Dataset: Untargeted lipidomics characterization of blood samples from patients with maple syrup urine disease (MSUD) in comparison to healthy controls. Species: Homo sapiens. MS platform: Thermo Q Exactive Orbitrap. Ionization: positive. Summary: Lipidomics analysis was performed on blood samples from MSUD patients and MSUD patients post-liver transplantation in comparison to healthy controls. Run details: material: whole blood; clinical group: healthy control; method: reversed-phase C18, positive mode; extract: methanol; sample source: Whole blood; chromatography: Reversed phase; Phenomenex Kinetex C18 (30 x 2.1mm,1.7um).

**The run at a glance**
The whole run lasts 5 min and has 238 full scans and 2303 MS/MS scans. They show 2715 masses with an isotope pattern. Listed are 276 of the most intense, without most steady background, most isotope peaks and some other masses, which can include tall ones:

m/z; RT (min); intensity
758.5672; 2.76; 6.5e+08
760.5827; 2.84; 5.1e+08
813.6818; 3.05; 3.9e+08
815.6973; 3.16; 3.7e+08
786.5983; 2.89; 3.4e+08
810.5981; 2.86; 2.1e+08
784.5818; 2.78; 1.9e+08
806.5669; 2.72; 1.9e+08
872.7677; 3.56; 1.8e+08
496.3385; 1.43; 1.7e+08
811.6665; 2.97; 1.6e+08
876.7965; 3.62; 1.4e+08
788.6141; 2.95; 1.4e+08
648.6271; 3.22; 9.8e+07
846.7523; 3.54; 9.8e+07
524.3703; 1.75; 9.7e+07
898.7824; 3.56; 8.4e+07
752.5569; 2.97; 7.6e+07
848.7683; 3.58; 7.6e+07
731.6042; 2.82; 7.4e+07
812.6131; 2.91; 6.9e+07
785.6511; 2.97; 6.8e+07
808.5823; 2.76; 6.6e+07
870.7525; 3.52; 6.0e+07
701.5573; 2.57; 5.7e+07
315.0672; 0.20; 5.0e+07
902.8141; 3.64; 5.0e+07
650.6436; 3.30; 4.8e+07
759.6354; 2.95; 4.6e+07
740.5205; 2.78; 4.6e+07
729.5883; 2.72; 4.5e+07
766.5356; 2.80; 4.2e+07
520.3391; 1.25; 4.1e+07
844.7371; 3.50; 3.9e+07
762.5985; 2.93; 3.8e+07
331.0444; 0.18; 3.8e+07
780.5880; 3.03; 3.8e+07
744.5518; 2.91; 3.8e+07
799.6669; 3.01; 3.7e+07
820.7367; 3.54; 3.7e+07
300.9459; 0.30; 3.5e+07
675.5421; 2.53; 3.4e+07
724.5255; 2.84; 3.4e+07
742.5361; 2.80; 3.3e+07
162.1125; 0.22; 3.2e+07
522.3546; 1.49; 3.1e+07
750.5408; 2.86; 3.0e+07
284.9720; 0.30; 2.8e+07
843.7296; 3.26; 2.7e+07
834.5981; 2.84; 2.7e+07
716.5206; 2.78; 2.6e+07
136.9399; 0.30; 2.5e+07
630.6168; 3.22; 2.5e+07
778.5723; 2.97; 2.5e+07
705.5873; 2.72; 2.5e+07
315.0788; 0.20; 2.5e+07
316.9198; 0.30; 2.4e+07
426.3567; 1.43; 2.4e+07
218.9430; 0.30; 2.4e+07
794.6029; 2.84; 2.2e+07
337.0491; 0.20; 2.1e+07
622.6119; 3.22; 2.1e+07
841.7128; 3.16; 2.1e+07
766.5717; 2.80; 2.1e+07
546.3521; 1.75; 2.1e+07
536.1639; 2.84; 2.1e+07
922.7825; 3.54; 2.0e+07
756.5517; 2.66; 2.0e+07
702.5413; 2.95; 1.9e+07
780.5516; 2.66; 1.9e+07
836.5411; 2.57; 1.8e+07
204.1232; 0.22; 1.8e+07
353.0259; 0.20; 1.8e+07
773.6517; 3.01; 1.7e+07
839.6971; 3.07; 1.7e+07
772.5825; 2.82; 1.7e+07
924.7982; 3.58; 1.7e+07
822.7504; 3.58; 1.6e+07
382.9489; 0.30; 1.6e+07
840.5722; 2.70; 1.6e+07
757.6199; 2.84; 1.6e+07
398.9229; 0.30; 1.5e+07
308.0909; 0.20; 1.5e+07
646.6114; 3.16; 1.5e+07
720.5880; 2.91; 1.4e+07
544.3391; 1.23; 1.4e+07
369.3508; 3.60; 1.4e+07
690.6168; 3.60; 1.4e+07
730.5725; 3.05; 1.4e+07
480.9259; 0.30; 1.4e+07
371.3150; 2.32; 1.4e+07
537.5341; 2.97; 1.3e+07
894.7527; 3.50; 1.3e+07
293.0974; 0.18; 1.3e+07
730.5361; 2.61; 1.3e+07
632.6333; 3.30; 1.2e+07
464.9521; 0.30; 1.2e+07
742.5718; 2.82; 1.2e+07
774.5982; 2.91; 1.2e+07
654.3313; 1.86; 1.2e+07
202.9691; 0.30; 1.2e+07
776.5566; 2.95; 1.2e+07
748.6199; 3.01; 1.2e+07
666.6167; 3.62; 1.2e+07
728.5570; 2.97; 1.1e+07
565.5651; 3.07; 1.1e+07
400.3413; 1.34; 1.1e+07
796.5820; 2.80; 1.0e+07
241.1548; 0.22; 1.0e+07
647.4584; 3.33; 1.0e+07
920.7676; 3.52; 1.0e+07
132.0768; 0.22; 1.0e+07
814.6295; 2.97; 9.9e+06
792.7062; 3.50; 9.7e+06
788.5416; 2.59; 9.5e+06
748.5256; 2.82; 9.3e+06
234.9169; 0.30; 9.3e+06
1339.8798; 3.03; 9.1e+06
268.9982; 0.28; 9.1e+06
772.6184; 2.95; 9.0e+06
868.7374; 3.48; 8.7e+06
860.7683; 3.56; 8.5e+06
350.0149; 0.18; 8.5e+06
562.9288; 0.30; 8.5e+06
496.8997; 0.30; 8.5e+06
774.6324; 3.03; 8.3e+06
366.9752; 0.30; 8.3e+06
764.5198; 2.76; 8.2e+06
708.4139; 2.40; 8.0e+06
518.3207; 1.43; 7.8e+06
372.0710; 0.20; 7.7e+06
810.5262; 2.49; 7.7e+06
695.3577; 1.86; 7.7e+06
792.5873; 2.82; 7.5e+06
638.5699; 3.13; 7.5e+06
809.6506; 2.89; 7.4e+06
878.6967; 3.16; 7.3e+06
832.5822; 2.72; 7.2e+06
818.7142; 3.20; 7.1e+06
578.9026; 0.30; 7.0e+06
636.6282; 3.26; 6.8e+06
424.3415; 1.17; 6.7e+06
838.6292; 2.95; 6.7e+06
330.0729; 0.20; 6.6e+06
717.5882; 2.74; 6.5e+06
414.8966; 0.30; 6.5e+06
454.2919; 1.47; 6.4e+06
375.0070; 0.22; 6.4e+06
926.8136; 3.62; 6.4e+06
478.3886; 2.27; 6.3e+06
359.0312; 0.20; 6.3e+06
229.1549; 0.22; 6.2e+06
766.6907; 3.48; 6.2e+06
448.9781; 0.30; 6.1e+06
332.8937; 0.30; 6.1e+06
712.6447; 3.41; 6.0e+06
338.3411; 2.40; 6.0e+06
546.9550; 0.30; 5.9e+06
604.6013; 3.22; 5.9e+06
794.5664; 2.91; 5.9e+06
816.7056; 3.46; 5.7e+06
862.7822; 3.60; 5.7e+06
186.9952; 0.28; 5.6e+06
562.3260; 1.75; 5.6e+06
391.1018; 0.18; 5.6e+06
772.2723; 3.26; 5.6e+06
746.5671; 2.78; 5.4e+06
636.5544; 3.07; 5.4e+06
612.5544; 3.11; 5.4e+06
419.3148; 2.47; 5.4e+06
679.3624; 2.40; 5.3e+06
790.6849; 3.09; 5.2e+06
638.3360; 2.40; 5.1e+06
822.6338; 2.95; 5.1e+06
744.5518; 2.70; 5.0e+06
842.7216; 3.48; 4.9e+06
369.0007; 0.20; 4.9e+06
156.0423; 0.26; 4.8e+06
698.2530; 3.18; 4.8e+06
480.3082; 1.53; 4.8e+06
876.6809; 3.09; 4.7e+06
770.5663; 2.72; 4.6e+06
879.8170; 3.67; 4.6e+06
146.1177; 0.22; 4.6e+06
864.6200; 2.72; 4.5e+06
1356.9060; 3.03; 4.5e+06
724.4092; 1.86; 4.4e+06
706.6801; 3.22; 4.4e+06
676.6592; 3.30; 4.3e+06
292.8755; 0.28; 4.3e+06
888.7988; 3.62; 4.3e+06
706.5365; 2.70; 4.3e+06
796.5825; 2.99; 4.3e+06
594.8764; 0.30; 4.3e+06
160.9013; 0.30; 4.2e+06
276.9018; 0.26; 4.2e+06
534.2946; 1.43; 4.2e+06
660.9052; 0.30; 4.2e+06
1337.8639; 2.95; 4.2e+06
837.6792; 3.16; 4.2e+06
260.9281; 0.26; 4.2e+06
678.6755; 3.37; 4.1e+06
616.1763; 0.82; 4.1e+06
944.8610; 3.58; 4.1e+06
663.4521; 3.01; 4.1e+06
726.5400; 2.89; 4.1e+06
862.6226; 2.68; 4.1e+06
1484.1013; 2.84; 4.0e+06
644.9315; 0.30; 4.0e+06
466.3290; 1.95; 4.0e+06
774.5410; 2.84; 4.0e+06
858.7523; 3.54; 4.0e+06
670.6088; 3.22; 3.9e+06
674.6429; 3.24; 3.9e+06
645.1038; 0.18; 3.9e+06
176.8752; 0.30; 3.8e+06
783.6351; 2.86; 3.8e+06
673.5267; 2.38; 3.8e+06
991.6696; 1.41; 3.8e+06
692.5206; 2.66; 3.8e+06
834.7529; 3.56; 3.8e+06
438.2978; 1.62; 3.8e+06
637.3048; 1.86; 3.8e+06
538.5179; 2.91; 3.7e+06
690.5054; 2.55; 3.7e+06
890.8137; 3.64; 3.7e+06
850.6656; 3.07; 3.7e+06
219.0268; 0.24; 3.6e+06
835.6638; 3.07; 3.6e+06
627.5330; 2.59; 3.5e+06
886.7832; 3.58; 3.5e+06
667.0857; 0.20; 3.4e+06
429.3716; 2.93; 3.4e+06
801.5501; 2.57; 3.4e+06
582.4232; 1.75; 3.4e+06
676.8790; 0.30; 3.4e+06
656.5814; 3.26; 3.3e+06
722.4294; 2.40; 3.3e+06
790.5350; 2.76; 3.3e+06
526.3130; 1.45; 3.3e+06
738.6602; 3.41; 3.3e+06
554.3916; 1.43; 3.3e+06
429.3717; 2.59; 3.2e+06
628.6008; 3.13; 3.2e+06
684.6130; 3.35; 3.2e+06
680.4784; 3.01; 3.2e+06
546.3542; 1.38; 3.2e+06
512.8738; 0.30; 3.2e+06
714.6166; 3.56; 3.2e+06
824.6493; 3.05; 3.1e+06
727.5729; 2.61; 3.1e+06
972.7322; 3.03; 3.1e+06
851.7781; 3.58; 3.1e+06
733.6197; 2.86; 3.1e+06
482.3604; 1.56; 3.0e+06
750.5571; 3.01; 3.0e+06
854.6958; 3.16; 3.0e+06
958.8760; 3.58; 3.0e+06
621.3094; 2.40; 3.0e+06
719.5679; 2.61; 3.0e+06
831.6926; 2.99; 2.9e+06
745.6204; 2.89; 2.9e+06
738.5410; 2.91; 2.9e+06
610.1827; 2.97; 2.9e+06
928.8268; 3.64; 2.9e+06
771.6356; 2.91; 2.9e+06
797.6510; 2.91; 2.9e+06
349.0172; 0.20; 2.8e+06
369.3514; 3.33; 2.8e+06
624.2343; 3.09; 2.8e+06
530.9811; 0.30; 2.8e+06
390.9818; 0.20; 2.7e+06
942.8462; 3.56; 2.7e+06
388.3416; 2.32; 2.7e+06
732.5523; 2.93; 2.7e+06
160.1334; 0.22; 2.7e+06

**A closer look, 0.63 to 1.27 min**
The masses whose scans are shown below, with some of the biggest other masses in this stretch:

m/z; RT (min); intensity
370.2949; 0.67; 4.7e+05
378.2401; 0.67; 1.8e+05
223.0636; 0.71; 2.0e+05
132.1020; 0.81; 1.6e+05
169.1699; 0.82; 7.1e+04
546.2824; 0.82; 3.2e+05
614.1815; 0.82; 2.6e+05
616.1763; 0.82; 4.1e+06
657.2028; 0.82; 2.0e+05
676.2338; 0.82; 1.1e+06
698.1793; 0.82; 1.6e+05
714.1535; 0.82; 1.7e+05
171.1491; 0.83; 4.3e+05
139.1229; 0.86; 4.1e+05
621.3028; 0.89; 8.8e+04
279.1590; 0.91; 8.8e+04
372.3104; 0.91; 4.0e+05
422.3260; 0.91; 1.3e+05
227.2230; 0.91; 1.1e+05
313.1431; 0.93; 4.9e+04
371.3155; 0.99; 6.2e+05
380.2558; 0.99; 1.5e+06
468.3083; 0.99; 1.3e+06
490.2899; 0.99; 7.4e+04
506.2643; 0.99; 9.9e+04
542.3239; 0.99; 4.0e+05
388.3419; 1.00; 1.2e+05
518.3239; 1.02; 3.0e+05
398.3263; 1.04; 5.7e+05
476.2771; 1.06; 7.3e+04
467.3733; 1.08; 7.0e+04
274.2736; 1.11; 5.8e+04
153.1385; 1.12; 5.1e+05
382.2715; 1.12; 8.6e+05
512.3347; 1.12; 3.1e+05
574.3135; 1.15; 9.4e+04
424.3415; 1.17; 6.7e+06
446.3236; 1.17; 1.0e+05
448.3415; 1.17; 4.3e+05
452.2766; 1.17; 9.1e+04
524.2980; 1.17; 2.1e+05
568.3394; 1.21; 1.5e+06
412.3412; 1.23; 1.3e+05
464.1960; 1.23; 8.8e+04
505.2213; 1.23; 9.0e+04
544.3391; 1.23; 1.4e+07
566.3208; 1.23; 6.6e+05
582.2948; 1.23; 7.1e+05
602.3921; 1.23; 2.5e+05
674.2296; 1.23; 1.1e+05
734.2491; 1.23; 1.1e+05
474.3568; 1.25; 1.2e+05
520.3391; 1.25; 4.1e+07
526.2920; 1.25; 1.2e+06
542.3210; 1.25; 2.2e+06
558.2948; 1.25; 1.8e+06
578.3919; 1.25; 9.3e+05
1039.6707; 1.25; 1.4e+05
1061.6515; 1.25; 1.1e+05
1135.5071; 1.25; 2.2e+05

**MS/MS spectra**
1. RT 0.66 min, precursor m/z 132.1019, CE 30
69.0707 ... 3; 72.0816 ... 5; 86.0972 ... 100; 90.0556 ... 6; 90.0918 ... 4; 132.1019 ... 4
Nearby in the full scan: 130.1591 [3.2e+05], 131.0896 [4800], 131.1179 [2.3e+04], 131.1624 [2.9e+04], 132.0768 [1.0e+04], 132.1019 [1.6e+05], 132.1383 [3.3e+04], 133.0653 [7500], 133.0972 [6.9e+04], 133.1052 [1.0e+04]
Ion C6H14NO2+, likely [M+H]+ of C6H13NO2; structure open.
Ranked candidates for C6H13NO2 [M+H]+:
Leucine, CC(C)CC(N)C(=O)O (27%)
Isoleucine, CCC(C)C(N)C(=O)O (15%)
other (58%)
Peak assignments:
132.1019 precursor
90.0556 C3H8NO2+ (C3H6 lost)
86.0972 C5H12N+ (CH2O2 lost)
72.0816 C4H10N+ (C2H4O2 lost)

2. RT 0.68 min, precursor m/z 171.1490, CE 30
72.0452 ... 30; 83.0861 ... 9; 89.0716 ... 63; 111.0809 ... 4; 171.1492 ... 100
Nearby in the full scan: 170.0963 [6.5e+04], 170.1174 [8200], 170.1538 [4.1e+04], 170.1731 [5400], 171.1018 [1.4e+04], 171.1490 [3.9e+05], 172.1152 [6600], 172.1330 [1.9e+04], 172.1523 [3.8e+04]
Ion C9H19N2O+, likely [M+H]+ of C9H18N2O; structure open.
Ranked candidates for C9H18N2O [M+H]+:
3-Cyclohexyl-1,1-dimethylurea, CN(C)C(=O)NC1CCCCC1 (28%)
other (72%)
Peak assignments:
171.1492 precursor
111.0809 C7H11O+ (C2H8N2 lost)
89.0716 C3H9N2O+ (C6H10 lost)
83.0861 C6H11+ (C3H8N2O lost)
72.0452 C3H6NO+ (C6H13N lost)

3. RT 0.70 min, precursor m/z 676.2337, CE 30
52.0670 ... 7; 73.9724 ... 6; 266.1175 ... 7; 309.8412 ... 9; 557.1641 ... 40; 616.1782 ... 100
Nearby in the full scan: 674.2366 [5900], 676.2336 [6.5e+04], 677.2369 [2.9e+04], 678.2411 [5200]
Ranked ion formulas (unconfirmed): C31H38N3O14+ 0.10.

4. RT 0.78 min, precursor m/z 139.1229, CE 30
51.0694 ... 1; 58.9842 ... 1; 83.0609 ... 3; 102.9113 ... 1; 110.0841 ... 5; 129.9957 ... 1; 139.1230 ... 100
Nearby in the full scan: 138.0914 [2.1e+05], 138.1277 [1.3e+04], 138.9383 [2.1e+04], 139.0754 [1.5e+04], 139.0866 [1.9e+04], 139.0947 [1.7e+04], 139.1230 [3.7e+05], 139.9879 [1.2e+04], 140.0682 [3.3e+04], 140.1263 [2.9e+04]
Ion formula C8H15N2+; adduct and structure open.
Peak assignments:
139.1230 precursor
83.0609 C4H7N2+ (C4H8 lost)

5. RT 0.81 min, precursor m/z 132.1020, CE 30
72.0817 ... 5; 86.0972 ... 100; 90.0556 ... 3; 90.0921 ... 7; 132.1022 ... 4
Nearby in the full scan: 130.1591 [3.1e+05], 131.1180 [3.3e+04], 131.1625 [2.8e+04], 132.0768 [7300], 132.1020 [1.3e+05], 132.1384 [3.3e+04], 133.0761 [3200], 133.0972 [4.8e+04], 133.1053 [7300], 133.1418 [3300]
Ion C6H14NO2+, likely [M+H]+ of C6H13NO2; structure open. Likely class: Carboxylic acids and derivatives.
Ranked candidates for C6H13NO2 [M+H]+:
Leucine, CC(C)CC(N)C(=O)O (27%)
Isoleucine, CCC(C)C(N)C(=O)O (15%)
other (58%)
Peak assignments:
132.1022 precursor
90.0921 C4H12NO+ (C2H2O lost)
86.0972 C5H12N+ (CH2O2 lost)
72.0817 C4H10N+ (C2H4O2 lost)

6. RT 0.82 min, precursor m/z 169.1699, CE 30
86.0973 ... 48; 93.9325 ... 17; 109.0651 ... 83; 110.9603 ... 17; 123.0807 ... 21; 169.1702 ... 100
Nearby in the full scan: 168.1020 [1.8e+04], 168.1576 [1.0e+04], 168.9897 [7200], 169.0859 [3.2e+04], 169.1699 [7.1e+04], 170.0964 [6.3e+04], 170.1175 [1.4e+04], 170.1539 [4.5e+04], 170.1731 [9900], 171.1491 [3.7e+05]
Tentative composition C10H21N2+. The spectrum may be mixed.

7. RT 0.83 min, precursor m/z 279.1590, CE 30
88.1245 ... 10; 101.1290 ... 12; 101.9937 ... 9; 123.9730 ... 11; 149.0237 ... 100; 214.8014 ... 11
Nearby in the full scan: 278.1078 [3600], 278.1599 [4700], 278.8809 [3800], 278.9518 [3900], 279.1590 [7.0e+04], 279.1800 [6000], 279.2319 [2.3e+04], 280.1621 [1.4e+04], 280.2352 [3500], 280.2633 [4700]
Ion formula C16H23O4+; adduct and structure open. Likely class: Benzene and substituted derivatives.
Peak assignments:
149.0237 C8H5O3+

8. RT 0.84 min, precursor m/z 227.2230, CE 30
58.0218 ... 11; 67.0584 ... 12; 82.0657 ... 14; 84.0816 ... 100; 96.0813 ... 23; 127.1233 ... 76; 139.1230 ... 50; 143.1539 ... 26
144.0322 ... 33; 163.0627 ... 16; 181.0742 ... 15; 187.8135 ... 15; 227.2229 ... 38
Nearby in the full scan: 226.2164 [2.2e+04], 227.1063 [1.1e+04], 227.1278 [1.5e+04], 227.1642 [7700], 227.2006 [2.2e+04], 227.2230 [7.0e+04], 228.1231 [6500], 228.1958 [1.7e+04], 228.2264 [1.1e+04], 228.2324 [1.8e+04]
Ion C12H27N4+, likely [M+H]+ of C12H26N4; structure open.
Ranked candidates for C12H26N4 [M+H]+:
1,5,9,13-tetrazacyclohexadec-13-ene, C1=NCCCNCCCNCCCNCC1 (28%)
2-[4-(1,3-diazinan-2-yl)butyl]-1,3-diazinane, C1CNC(CCCCC2NCCCN2)NC1 (6%)
1,4,8,11-tetrazabicyclo[6.6.2]hexadecane, C1CNCCN2CCCNCCN(C1)CC2 (5%)
1-[4-(1,3-diazinan-2-yl)butyl]-1,3-diazinane, C1CNC(CCCCN2CCCNC2)NC1 (3%)
other (58%)
Peak assignments:
227.2229 precursor
139.1230 C8H15N2+ (C4H12N2 lost)
127.1233 C7H15N2+
96.0813 C6H10N+
84.0816 C5H10N+
82.0657 C5H8N+

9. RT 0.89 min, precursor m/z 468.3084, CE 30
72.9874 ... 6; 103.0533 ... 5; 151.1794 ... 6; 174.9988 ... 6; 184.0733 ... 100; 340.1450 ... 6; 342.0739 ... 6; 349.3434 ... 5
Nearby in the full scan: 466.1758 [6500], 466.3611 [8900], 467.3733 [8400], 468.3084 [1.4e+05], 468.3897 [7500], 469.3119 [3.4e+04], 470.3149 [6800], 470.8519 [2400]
Ion formula C22H47NO7P+; adduct and structure open.
Peak assignments:
184.0733 C5H15NO4P+

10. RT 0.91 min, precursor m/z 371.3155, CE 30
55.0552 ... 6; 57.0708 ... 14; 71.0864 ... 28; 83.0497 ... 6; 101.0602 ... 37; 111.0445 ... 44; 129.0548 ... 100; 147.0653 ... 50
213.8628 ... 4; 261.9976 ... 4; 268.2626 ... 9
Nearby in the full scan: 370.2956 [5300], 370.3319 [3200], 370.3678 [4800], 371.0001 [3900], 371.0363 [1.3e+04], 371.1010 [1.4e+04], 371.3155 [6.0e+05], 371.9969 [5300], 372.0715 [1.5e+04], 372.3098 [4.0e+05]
Level 2: Di(2-ethylhexyl) adipate | C22H42O4 | [M+H]+ | CCCCC(CC)COC(=O)CCCCC(=O)OCC(CC)CCCC Regioisomers cannot be ruled out by MS2.
Peak assignments:
147.0653 C6H11O4+
129.0548 C6H9O3+
111.0445 C6H7O2+
101.0602 C5H9O2+
83.0497 C5H7O+
71.0864 C5H11+
57.0708 C4H9+
55.0552 C4H7+

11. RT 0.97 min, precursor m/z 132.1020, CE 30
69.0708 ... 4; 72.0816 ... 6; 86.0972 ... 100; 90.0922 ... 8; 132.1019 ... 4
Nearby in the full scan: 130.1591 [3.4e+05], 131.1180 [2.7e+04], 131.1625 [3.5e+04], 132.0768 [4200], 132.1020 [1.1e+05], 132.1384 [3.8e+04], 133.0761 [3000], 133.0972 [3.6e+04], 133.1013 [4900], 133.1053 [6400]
Ion C6H14NO2+, likely [M+H]+ of C6H13NO2; structure open.
Ranked candidates for C6H13NO2 [M+H]+:
Leucine, CC(C)CC(N)C(=O)O (27%)
Isoleucine, CCC(C)C(N)C(=O)O (15%)
other (58%)
Peak assignments:
132.1019 precursor
90.0922 C4H12NO+ (C2H2O lost)
86.0972 C5H12N+ (CH2O2 lost)
72.0816 C4H10N+ (C2H4O2 lost)
69.0708 C5H9+ (CH5NO2 lost)

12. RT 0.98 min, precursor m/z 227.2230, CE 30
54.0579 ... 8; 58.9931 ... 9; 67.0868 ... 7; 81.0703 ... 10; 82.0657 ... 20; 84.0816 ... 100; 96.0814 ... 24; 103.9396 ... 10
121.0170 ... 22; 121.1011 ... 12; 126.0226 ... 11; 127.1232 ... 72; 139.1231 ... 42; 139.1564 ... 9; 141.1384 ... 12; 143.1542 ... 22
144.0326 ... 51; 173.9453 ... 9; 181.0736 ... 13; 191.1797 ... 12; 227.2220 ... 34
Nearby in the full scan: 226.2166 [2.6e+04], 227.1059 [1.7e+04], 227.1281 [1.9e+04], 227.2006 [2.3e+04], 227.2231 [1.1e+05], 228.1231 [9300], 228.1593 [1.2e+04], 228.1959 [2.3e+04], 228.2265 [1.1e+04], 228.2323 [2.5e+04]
Ion C12H27N4+, likely [M+H]+ of C12H26N4; structure open.
Ranked candidates for C12H26N4 [M+H]+:
1,5,9,13-tetrazacyclohexadec-13-ene, C1=NCCCNCCCNCCCNCC1 (28%)
2-[4-(1,3-diazinan-2-yl)butyl]-1,3-diazinane, C1CNC(CCCCC2NCCCN2)NC1 (6%)
1,4,8,11-tetrazabicyclo[6.6.2]hexadecane, C1CNCCN2CCCNCCN(C1)CC2 (5%)
1-[4-(1,3-diazinan-2-yl)butyl]-1,3-diazinane, C1CNC(CCCCN2CCCNC2)NC1 (3%)
other (58%)
Peak assignments:
227.2220 precursor
143.1542 C8H19N2+ (C4H8N2 lost)
141.1384 C8H17N2+ (C4H10N2 lost)
139.1231 C8H15N2+ (C4H12N2 lost)
127.1232 C7H15N2+
121.1011 C9H13+
96.0814 C6H10N+
84.0816 C5H10N+
82.0657 C5H8N+
81.0703 C6H9+

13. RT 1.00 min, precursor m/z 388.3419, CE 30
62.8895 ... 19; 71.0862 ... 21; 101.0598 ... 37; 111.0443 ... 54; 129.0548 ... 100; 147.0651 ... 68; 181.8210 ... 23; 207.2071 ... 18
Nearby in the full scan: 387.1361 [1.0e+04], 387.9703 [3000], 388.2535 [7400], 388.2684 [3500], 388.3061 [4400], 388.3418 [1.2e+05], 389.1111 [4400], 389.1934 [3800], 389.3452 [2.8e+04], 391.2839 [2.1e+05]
Di(2-ethylhexyl) adipate, CCCCC(CC)COC(=O)CCCCC(=O)OCC(CC)CCCC; C22H42O4, [M+NH4]+. No standard was run. Likely class: Fatty Acyls.
Ranked candidates for C22H42O4 [M+NH4]+:
Di(2-ethylhexyl) adipate, CCCCC(CC)COC(=O)CCCCC(=O)OCC(CC)CCCC (90%)
other (10%)
Peak assignments:
147.0651 C6H11O4+
129.0548 C6H9O3+
111.0443 C6H7O2+
101.0598 C5H9O2+
71.0862 C5H11+

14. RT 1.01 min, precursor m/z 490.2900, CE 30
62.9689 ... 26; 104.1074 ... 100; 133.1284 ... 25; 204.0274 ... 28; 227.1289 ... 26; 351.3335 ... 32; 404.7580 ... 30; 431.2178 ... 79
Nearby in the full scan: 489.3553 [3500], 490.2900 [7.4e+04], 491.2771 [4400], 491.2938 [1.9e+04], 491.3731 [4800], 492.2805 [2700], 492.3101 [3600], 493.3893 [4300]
Appears at about the same time as scan 9, and the two masses fit one molecule, C22H46NO7P, as [M+H]+ there and [M+Na]+ here. A weak lead: LPC 14:0, C22H46NO7P, [M+Na]+.
Peak assignments:
431.2178 C19H37NaO7P+ (C3H9N lost)
227.1289 C12H19O4+
104.1074 C5H14NO+

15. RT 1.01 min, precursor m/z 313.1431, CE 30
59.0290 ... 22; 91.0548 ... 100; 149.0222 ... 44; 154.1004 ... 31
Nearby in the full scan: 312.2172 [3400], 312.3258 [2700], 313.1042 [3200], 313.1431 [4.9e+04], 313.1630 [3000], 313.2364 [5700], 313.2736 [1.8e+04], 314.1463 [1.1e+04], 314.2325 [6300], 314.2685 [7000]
[M+H]+ of C19H20O4: Benzyl butyl phthalate, CCCCOC(=O)c1ccccc1C(=O)OCc1ccccc1, or an isomer much like it.
Peak assignments:
91.0548 C7H7+

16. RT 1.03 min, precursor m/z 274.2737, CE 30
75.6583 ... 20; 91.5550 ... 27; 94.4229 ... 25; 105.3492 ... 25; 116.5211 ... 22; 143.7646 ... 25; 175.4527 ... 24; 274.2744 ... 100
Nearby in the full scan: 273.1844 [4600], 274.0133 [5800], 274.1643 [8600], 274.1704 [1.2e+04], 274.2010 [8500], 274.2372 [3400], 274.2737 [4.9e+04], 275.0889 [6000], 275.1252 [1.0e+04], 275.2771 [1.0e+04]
Tentative composition C16H36NO2+. A better scan would help confirm this. Much of the strong signal is not assigned to this ion.

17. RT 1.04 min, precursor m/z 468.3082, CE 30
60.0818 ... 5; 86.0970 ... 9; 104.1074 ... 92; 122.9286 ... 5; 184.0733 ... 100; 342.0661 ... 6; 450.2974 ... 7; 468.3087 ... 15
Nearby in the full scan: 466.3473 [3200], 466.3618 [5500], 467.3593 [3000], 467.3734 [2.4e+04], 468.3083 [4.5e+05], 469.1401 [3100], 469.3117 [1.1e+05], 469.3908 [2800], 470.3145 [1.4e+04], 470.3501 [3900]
Comes out with scan 14, and together they fit one molecule, C22H46NO7P, as [M+Na]+ there and [M+H]+ here. Lipid: LPC 14:0 (C22H46NO7P, [M+H]+).
Peak assignments:
468.3087 precursor
184.0733 C5H15NO4P+
104.1074 C5H14NO+
86.0970 C5H12N+
60.0818 C3H10N+

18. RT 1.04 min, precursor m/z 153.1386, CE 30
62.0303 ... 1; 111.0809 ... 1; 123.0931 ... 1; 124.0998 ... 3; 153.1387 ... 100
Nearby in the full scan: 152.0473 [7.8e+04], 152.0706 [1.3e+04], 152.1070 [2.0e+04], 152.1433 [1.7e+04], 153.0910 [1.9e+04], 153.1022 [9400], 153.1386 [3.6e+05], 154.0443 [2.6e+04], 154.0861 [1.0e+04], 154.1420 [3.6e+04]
Ion formula C9H17N2+; adduct and structure open.
Peak assignments:
153.1387 precursor
123.0931 C7H11N2+ (C2H6 lost)

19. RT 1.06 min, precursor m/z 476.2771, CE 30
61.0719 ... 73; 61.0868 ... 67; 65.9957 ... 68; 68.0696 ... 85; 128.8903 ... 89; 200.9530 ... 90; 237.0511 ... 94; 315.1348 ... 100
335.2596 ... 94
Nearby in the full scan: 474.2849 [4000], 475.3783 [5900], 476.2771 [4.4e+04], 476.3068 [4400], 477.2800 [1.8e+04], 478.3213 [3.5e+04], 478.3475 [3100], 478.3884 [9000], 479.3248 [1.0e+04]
Lipid: LPE 18:3 (C23H42NO7P, [M+H]+).
Peak assignments:
335.2596 C21H35O3+

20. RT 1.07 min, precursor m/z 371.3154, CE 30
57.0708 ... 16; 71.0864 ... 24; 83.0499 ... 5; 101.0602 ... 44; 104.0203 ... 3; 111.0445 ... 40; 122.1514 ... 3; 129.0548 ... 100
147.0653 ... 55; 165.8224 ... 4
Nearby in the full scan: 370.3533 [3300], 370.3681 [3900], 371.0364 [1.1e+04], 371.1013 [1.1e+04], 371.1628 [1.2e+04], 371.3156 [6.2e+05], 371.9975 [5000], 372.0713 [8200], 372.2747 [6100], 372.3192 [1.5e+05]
[M+H]+, C22H42O4, CCCCC(CC)COC(=O)CCCCC(=O)OCC(CC)CCCC, Di(2-ethylhexyl) adipate [level 2] No standard was run, so an isomer is possible. Belongs to Lipids and lipid-like molecules / Fatty Acyls.
Peak assignments:
147.0653 C6H11O4+
129.0548 C6H9O3+
111.0445 C6H7O2+
101.0602 C5H9O2+
83.0499 C5H7O+
71.0864 C5H11+
57.0708 C4H9+

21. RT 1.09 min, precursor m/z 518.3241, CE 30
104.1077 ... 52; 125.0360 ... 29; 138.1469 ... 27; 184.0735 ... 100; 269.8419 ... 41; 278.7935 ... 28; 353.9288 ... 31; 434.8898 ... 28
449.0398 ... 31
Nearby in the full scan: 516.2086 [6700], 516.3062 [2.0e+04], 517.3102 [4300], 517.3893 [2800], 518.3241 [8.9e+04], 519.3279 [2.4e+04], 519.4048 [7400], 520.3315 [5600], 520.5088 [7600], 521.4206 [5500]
[M+H]+ of LPC 18:3, C26H48NO7P (rule-based lipid annotation). Double-bond position and branching are not determined.
Peak assignments:
184.0735 C5H15NO4P+
125.0360 C3H10O3P+
104.1077 C5H14NO+

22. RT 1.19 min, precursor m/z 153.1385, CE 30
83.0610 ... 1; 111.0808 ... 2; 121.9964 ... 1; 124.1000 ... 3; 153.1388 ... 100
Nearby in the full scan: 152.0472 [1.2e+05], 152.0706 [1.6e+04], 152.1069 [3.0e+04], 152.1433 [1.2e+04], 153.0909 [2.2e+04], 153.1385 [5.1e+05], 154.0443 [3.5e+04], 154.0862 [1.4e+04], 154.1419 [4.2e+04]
Ion formula C9H17N2+; adduct and structure open.
Peak assignments:
153.1388 precursor
83.0610 C4H7N2+ (C5H10 lost)

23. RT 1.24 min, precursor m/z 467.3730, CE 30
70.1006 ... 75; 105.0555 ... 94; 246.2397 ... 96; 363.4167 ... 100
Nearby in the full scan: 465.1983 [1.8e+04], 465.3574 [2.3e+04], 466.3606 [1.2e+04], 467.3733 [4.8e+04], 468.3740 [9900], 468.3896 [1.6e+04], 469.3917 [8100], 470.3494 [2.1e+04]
Tentative composition C28H51O5+. Possibly formed in the source. Much of the strong signal is not assigned to this ion.

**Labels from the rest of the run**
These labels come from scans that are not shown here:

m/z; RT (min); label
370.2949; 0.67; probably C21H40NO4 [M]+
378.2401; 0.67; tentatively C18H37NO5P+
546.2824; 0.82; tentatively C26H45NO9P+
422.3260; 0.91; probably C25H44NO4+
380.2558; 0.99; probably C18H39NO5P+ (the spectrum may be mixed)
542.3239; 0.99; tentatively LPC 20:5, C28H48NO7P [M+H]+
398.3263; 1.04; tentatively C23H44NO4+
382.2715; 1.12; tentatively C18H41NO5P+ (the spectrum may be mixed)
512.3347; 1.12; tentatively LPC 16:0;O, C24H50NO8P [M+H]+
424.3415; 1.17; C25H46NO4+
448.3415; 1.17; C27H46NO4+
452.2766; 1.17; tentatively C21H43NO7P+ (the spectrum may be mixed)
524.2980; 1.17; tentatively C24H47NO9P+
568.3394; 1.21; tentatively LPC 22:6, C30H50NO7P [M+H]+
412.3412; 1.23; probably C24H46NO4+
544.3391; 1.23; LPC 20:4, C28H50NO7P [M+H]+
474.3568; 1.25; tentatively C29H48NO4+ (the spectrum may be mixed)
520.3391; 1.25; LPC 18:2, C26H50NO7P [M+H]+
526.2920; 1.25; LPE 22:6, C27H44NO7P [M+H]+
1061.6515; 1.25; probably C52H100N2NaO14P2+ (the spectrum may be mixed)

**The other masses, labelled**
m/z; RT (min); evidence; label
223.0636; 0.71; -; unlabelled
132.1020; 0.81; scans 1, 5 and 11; probably C6H13NO2 [M+H]+
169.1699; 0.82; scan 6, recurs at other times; tentatively C10H21N2+ (the spectrum may be mixed) (perhaps background, or a peak's tail)
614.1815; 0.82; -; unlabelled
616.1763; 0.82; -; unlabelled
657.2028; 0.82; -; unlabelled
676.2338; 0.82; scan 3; unlabelled
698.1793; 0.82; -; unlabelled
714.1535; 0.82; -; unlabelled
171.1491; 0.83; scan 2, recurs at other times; probably C9H18N2O [M+H]+ (perhaps background, or a peak's tail)
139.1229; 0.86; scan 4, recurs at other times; C8H15N2+ (perhaps background, or a peak's tail)
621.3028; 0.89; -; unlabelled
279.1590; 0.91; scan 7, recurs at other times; C16H23O4+ (perhaps background, or a peak's tail)
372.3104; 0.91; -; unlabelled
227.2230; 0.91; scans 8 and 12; probably C12H26N4 [M+H]+
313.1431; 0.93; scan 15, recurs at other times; Benzyl butyl phthalate or an isomer, C19H20O4 [M+H]+, usually a lab contaminant (perhaps background, or a peak's tail)
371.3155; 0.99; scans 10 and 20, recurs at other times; putatively Di(2-ethylhexyl) adipate, C22H42O4 [M+H]+, usually a lab contaminant (perhaps background, or a peak's tail)
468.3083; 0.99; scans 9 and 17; LPC 14:0, C22H46NO7P [M+H]+
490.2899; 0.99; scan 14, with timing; probably [M+Na]+ of the molecule that gives 468.3083 (LPC 14:0)
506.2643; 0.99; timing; probably [M+K]+ of the molecule that gives 468.3083 (LPC 14:0)
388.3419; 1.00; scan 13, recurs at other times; Di(2-ethylhexyl) adipate, C22H42O4 [M+NH4]+, usually a lab contaminant (perhaps background, or a peak's tail)
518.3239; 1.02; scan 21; LPC 18:3, C26H48NO7P [M+H]+
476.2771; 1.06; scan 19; LPE 18:3, C23H42NO7P [M+H]+
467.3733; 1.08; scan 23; tentatively C28H51O5+ (the spectrum may be mixed)
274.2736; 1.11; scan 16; tentatively C16H36NO2+ (the spectrum may be mixed)
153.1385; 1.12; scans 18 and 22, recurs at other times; C9H17N2+ (perhaps background, or a peak's tail)
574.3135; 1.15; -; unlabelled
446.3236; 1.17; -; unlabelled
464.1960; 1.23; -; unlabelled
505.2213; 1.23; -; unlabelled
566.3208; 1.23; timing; probably [M+Na]+ of the molecule that gives 544.3391 (LPC 20:4)
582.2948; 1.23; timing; probably [M+K]+ of the molecule that gives 544.3391 (LPC 20:4)
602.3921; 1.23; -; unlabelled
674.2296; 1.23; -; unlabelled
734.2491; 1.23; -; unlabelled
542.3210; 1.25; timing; probably [M+Na]+ of the molecule that gives 520.3391 (LPC 18:2)
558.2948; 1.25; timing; probably [M+K]+ of the molecule that gives 520.3391 (LPC 18:2)
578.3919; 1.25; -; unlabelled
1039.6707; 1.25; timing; probably [2M+H]+ of the molecule that gives 520.3391 (LPC 18:2)
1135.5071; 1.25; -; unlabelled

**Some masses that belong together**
- At 0.99 min, 3 masses probably come from one molecule, LPC 14:0 (C22H46NO7P): 468.3083 [M+H]+, 490.2899 [M+Na]+ and 506.2643 [M+K]+.
- At 1.23 min, 3 masses probably come from one molecule, LPC 20:4 (C28H50NO7P): 544.3391 [M+H]+, 566.3208 [M+Na]+ and 582.2948 [M+K]+.
- At 1.25 min, 4 masses probably come from one molecule, LPC 18:2 (C26H50NO7P): 520.3391 [M+H]+, 542.3210 [M+Na]+, 558.2948 [M+K]+ and 1039.6707 [2M+H]+.